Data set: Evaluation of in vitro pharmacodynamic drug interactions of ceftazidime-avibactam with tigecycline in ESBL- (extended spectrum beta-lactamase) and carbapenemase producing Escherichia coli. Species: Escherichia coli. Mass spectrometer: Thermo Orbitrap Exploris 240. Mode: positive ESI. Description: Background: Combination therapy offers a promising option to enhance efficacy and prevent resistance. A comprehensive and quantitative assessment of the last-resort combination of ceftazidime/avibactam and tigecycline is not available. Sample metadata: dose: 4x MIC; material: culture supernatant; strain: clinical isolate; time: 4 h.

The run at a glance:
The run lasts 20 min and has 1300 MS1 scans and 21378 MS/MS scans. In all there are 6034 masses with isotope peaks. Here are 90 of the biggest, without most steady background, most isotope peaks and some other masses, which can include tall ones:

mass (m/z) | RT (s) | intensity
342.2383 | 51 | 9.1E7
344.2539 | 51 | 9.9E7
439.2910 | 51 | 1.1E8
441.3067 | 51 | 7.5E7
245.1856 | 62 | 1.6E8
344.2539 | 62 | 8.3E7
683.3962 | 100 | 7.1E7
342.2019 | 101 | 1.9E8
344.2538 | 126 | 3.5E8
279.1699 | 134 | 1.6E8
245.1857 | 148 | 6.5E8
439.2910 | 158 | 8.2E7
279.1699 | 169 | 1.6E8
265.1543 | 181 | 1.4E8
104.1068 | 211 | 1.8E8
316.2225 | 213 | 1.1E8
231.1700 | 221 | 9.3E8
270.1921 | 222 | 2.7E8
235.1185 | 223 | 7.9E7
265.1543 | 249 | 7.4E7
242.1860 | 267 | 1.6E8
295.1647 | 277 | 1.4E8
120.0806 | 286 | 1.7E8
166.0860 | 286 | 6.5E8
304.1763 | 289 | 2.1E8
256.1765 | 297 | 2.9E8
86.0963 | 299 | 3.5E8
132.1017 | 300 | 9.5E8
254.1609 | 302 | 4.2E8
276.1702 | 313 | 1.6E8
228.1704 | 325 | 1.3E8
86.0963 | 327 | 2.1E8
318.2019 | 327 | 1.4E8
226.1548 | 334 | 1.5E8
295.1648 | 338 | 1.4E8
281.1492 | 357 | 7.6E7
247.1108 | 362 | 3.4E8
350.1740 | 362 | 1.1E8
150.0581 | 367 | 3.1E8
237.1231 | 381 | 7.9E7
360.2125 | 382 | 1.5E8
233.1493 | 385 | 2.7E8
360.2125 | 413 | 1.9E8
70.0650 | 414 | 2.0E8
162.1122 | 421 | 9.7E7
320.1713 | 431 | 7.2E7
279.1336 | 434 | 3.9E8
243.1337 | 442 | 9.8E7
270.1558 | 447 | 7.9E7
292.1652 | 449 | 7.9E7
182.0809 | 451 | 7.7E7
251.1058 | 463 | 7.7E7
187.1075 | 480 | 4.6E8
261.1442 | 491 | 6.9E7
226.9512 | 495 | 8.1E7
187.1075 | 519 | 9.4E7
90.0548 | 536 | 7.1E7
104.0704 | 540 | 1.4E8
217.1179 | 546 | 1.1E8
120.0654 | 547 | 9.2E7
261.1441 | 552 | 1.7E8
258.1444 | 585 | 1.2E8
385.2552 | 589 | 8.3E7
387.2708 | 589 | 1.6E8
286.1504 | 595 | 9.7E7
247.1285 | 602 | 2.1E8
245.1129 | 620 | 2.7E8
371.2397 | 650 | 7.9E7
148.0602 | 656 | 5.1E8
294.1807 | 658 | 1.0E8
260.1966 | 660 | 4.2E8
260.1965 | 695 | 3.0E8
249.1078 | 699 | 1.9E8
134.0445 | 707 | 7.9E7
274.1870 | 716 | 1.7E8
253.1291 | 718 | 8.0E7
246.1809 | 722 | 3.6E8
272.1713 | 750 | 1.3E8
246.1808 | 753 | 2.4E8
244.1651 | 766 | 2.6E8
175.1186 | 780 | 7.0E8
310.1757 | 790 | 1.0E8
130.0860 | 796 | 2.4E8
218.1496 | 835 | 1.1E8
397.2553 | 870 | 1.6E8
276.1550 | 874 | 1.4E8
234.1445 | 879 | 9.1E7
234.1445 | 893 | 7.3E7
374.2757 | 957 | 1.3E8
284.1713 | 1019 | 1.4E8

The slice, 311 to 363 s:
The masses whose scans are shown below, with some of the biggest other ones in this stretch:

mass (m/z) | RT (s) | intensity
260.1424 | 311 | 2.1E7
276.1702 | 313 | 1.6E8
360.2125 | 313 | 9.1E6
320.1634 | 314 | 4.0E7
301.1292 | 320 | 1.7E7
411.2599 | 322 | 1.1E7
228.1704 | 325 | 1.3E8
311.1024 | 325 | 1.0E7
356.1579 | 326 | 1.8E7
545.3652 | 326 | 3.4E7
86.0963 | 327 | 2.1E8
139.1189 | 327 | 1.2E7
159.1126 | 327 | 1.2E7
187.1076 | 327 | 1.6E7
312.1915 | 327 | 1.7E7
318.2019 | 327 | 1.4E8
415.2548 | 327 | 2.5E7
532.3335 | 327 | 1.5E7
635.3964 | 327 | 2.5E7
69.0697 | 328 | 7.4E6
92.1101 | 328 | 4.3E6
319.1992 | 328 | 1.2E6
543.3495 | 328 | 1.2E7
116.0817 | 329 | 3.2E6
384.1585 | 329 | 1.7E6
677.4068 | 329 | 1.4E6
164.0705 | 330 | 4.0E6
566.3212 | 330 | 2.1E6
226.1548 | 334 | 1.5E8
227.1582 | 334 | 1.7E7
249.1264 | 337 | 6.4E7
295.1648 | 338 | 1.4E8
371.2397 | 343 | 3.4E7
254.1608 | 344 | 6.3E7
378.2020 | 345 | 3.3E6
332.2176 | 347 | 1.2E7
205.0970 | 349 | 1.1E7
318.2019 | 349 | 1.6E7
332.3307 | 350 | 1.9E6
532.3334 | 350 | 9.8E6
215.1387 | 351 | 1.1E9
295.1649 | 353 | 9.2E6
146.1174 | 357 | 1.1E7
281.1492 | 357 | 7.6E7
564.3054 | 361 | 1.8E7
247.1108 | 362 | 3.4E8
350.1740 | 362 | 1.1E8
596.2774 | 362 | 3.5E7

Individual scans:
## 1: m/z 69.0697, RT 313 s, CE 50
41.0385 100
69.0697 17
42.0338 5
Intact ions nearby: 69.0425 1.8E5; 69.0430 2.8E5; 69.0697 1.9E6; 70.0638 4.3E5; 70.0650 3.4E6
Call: The ion is C5H9+. This scan alone may not settle the call.
Peaks:
  41.0385 = C3H5+
  69.0697 = precursor

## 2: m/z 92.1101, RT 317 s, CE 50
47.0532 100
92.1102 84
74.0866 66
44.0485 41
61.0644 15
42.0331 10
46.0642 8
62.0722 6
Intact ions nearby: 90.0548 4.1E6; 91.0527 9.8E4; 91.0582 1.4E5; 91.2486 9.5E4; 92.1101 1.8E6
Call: Losses from the precursor: C2H7N to 47.0532. Formula: undetermined. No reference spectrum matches.

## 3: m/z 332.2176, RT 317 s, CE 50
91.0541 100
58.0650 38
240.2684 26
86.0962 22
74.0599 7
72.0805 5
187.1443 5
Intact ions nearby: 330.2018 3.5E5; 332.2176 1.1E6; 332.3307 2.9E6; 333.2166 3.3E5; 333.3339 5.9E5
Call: Likely formula C15H29N3O5 ([M+H]+, ion C15H30N3O5+). This scan alone may not settle the call. The spectrum may be mixed.
Peaks:
  58.0650 = C3H8N+
  72.0805 = C4H10N+
  74.0599 = C3H8NO+
  86.0962 = C5H12N+
  91.0541 = C7H7+
  187.1443 = C9H19N2O2+
Ranked candidates for C15H29N3O5 [M+H]+:
  45% Ile-Thr-Val, CCC(C)C(N)C(=O)NC(C(=O)NC(C(=O)O)C(C)C)C(C)O
  7% Leu-Thr-Val, CC(C)CC(N)C(=O)NC(C(=O)NC(C(=O)O)C(C)C)C(C)O
  48% none of these

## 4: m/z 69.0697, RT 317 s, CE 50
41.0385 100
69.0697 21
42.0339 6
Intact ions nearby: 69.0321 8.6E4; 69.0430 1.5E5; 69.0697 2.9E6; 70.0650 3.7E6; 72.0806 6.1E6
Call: Ion formula probably C5H9+.
Peaks:
  41.0385 = C3H5+
  69.0697 = precursor
Ranked candidates for C5H10O [M+H-H2O]+:
  11% 2-methyl-3-buten-2-ol, C=CC(C)(C)O
  4% PRENOL, CC(C)=CCO
  85% none of these

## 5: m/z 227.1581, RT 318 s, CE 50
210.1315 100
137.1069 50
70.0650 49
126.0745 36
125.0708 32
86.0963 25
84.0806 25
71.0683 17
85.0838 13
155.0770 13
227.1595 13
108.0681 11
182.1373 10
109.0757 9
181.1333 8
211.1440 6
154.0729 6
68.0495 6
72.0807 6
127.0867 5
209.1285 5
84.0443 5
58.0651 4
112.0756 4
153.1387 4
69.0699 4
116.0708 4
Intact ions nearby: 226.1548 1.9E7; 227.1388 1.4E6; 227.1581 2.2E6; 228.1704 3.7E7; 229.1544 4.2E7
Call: Likely formula C11H19N3O2 ([M+H]+, ion C11H20N3O2+). Likely class: Carboxylic acids and derivatives. What was isolated is the M+1 isotope of that ion.

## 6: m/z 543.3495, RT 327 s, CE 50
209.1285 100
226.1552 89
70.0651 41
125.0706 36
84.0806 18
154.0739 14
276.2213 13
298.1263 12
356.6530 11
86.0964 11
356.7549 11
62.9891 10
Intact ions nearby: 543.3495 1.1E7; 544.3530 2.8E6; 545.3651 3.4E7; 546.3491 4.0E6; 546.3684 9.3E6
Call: Low-mass fragments fit 125.0706 C6H9N2O+, 86.0964 C5H12N+, 84.0806 C5H10N+, 70.0651 C4H8N+. Often a marker: 84.0806 (lysine or pipecolate immonium), 70.0651 (proline immonium); isomers are possible. Ranked ion formulas (unconfirmed): C23H52N4O8P+, score 0.32; C27H52N4O3PS+, score 0.20. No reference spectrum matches.

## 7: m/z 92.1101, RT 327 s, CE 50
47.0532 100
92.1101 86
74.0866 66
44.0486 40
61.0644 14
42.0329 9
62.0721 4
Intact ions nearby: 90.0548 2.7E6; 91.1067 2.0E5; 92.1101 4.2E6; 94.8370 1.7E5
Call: Losses from the precursor: C2H7N to 47.0532. Formula: undetermined. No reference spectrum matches.

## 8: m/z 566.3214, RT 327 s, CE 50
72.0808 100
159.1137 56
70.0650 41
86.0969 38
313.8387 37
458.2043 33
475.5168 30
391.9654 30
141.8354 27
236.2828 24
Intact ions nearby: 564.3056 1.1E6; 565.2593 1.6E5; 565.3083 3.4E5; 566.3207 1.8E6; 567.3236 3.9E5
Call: Low-mass fragments fit 72.0808 C4H10N+, 70.0650 C4H8N+. Often a marker: 70.0650 (proline immonium); isomers are possible. Formula: undetermined. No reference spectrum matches.

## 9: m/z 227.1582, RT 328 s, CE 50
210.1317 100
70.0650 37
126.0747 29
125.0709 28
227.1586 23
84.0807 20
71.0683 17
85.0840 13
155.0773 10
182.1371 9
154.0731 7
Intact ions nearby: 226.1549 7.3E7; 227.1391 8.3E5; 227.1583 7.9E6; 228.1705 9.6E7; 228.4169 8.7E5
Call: The ion is C11H20N3O2+. What was isolated is the M+1 isotope of that ion.

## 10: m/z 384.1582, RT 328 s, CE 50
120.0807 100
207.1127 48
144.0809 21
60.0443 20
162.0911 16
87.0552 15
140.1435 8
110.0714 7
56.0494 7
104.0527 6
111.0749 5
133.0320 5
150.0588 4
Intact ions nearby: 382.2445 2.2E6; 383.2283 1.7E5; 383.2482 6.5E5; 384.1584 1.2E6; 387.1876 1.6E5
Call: [M+H]+ of C17H25N3O5S; probably Ser-Phe-Met, CSCCC(NC(=O)C(Cc1ccccc1)NC(=O)C(N)CO)C(=O)O or a near isomer. Likely class: Polypeptides.
Peaks:
  56.0494 = C3H6N+
  60.0443 = C2H6NO+
  87.0552 = C3H7N2O+
  104.0527 = C4H10NS+
  110.0714 = C5H8N3+
  120.0807 = C8H10N+
  133.0320 = C5H9O2S+
  140.1435 = C9H18N+
  144.0809 = C10H10N+
  150.0588 = C5H12NO2S+
  162.0911 = C10H12NO+
  207.1127 = C11H15N2O2+

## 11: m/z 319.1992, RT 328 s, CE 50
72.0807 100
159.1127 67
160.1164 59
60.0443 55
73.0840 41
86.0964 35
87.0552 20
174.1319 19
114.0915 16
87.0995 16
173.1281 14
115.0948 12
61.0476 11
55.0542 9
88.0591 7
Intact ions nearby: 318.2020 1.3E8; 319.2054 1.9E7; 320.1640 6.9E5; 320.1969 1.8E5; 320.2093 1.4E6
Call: Low-mass fragments fit 173.1281 C8H17N2O2+, 159.1127 C7H15N2O2+, 114.0915 C6H12NO+, 87.0552 C3H7N2O+, 86.0964 C5H12N+, 72.0807 C4H10N+, 60.0443 C2H6NO+, 55.0542 C4H7+. Often a marker: 86.0964 (leucine or isoleucine immonium); isomers are possible. Formula: undetermined. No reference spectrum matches. The spectrum may be mixed.

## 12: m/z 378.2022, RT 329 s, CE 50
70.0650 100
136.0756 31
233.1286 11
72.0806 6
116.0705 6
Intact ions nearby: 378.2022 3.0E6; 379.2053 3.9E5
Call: Tentatively Pro-Tyr-Val, CC(C)C(NC(=O)C(Cc1ccc(O)cc1)NC(=O)C1CCCN1)C(=O)O or a related isomer (C19H27N3O5, [M+H]+).
Peaks:
  70.0650 = C4H8N+
  72.0806 = C4H10N+
  116.0705 = C5H10NO2+
  136.0756 = C8H10NO+
  233.1286 = C13H17N2O2+
Ranked candidates for C19H27N3O5 [M+H]+:
  20% Pro-Tyr-Val, CC(C)C(NC(=O)C(Cc1ccc(O)cc1)NC(=O)C1CCCN1)C(=O)O
  7% Val-Tyr-Pro, CC(C)C(N)C(=O)NC(Cc1ccc(O)cc1)C(=O)N1CCCC1C(=O)O
  6% Tyr-Val-Pro, CC(C)C(NC(=O)C(N)Cc1ccc(O)cc1)C(=O)N1CCCC1C(=O)O
  67% none of these

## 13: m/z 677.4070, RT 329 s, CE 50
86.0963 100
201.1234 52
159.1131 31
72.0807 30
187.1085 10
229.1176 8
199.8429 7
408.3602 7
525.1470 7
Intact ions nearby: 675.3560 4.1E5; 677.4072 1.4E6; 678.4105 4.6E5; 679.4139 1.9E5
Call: Low-mass fragments fit 159.1131 C7H15N2O2+, 86.0963 C5H12N+, 72.0807 C4H10N+. Often a marker: 86.0963 (leucine or isoleucine immonium); isomers are possible. Ranked ion formulas (unconfirmed): C40H58N2O5P+, score 0.28; C30H57N6O11+, score 0.21. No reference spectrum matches.

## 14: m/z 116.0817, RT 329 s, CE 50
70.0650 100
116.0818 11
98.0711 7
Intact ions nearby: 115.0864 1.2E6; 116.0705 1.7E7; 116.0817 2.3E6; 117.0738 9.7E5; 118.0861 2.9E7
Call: Likely formula C4H9N3O ([M+H]+, ion C4H10N3O+). The spectrum may be mixed.

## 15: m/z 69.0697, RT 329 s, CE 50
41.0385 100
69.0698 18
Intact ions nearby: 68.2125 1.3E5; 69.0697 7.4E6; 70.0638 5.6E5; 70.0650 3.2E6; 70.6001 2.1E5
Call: The ion is C5H9+.
Peaks:
  41.0385 = C3H5+
  69.0698 = precursor
Ranked candidates for C5H10O [M+H-H2O]+:
  16% 2-methyl-3-buten-2-ol, C=CC(C)(C)O
  3% 1-methylcyclobutan-1-ol, CC1(O)CCC1
  81% none of these

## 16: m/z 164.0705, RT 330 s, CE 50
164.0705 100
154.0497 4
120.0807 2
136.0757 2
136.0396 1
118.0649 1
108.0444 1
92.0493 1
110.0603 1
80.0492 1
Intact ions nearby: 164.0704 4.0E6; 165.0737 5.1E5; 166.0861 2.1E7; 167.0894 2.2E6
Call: The ion is C9H10NO2+. Likely class: Pyridines and derivatives.
Peaks:
  80.0492 = C5H6N+
  92.0493 = C6H6N+
  108.0444 = C6H6NO+
  110.0603 = C6H8NO+
  118.0649 = C8H8N+
  120.0807 = C8H10N+
  136.0396 = C7H6NO2+
  136.0757 = C8H10NO+
  164.0705 = precursor
Ranked candidates for C9H9NO2 [M+H]+:
  19% 2-cyclopropylpyridine-4-carboxylic acid, O=C(O)c1ccnc(C2CC2)c1
  81% none of these

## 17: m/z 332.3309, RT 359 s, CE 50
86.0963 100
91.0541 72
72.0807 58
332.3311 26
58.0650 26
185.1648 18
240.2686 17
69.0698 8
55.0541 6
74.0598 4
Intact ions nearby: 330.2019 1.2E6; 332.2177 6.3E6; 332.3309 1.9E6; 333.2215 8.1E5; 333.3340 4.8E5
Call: Likely formula C23H42N ([M]+, ion C23H42N+). Likely class: Benzene and substituted derivatives.
Peaks:
  55.0541 = C4H7+
  58.0650 = C3H8N+
  69.0698 = C5H9+
  72.0807 = C4H10N+
  86.0963 = C5H12N+
  91.0541 = C7H7+
  240.2686 = C16H34N+
  332.3311 = precursor
Ranked candidates for C23H42N [M]+:
  17% benzyl-dodecyl-diethylazanium, CCCCCCCCCCCC[N+](CC)(CC)Cc1ccccc1
  7% Benzyl-dimethyl-tetradecylammonium, CCCCCCCCCCCCCC[N+](C)(C)Cc1ccccc1
  76% none of these

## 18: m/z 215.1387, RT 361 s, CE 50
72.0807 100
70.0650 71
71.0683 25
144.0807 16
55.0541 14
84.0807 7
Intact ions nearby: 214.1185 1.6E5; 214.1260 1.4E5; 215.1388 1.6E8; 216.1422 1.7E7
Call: The ion is C10H19N2O3+. Likely class: Carboxylic acids and derivatives.
Peaks:
  55.0541 = C4H7+
  70.0650 = C4H8N+
  72.0807 = C4H10N+
  84.0807 = C5H10N+
  144.0807 = C10H10N+

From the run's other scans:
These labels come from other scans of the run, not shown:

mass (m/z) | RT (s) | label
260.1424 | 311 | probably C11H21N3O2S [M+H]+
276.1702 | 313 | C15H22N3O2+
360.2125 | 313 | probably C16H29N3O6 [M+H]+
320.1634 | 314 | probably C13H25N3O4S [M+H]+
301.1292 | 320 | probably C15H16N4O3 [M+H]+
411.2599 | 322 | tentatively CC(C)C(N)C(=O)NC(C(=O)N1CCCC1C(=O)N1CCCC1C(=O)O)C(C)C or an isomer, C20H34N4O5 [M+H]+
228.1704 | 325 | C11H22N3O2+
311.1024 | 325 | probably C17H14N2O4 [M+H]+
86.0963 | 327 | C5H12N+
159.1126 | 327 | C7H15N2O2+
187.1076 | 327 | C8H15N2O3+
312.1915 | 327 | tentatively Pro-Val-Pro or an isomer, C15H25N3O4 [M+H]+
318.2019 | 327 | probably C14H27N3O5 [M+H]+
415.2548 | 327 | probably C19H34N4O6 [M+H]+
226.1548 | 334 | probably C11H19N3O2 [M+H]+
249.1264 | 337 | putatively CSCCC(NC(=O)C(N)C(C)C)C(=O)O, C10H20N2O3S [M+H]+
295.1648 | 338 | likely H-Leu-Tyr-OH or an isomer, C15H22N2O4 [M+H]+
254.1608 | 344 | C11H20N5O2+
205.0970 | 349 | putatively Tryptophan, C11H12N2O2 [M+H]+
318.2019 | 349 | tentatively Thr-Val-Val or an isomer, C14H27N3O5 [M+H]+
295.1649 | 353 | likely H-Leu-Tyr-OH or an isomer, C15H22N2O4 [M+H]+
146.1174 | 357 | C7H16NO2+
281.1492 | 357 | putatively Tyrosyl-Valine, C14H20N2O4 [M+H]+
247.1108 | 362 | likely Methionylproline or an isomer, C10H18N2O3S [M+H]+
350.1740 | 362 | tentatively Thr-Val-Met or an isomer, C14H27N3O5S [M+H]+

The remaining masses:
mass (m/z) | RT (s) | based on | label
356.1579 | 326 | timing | probably [M+K]+ of the molecule that gives 318.2019 (C14H27N3O5)
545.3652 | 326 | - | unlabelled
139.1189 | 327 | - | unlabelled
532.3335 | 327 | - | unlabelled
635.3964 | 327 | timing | probably [2M+H]+ of the molecule that gives 318.2019 (C14H27N3O5)
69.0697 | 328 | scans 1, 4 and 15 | probably C5H9+
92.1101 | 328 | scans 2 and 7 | unlabelled
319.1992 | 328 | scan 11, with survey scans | probably an isotope peak of 318.2019
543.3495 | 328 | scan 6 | unlabelled
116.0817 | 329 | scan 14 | probably C4H9N3O [M+H]+ (the spectrum may be mixed)
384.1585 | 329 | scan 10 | likely Ser-Phe-Met or an isomer, C17H25N3O5S [M+H]+
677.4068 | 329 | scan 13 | unlabelled
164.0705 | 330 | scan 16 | C9H10NO2+
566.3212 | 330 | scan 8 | unlabelled
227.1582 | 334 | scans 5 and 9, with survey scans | probably an isotope peak of 226.1548
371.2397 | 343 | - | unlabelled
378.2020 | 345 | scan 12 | tentatively Pro-Tyr-Val or an isomer, C19H27N3O5 [M+H]+
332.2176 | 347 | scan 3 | probably C15H29N3O5 [M+H]+ (the spectrum may be mixed)
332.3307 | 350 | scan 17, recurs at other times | probably C23H42N [M]+ (perhaps background, or a peak's tail)
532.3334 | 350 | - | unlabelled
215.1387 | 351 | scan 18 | C10H19N2O3+
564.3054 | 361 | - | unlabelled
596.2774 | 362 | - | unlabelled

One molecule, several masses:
- At 327 s, 3 masses probably come from one molecule, C14H27N3O5: 318.2019 [M+H]+, 356.1579 [M+K]+ and 635.3964 [2M+H]+.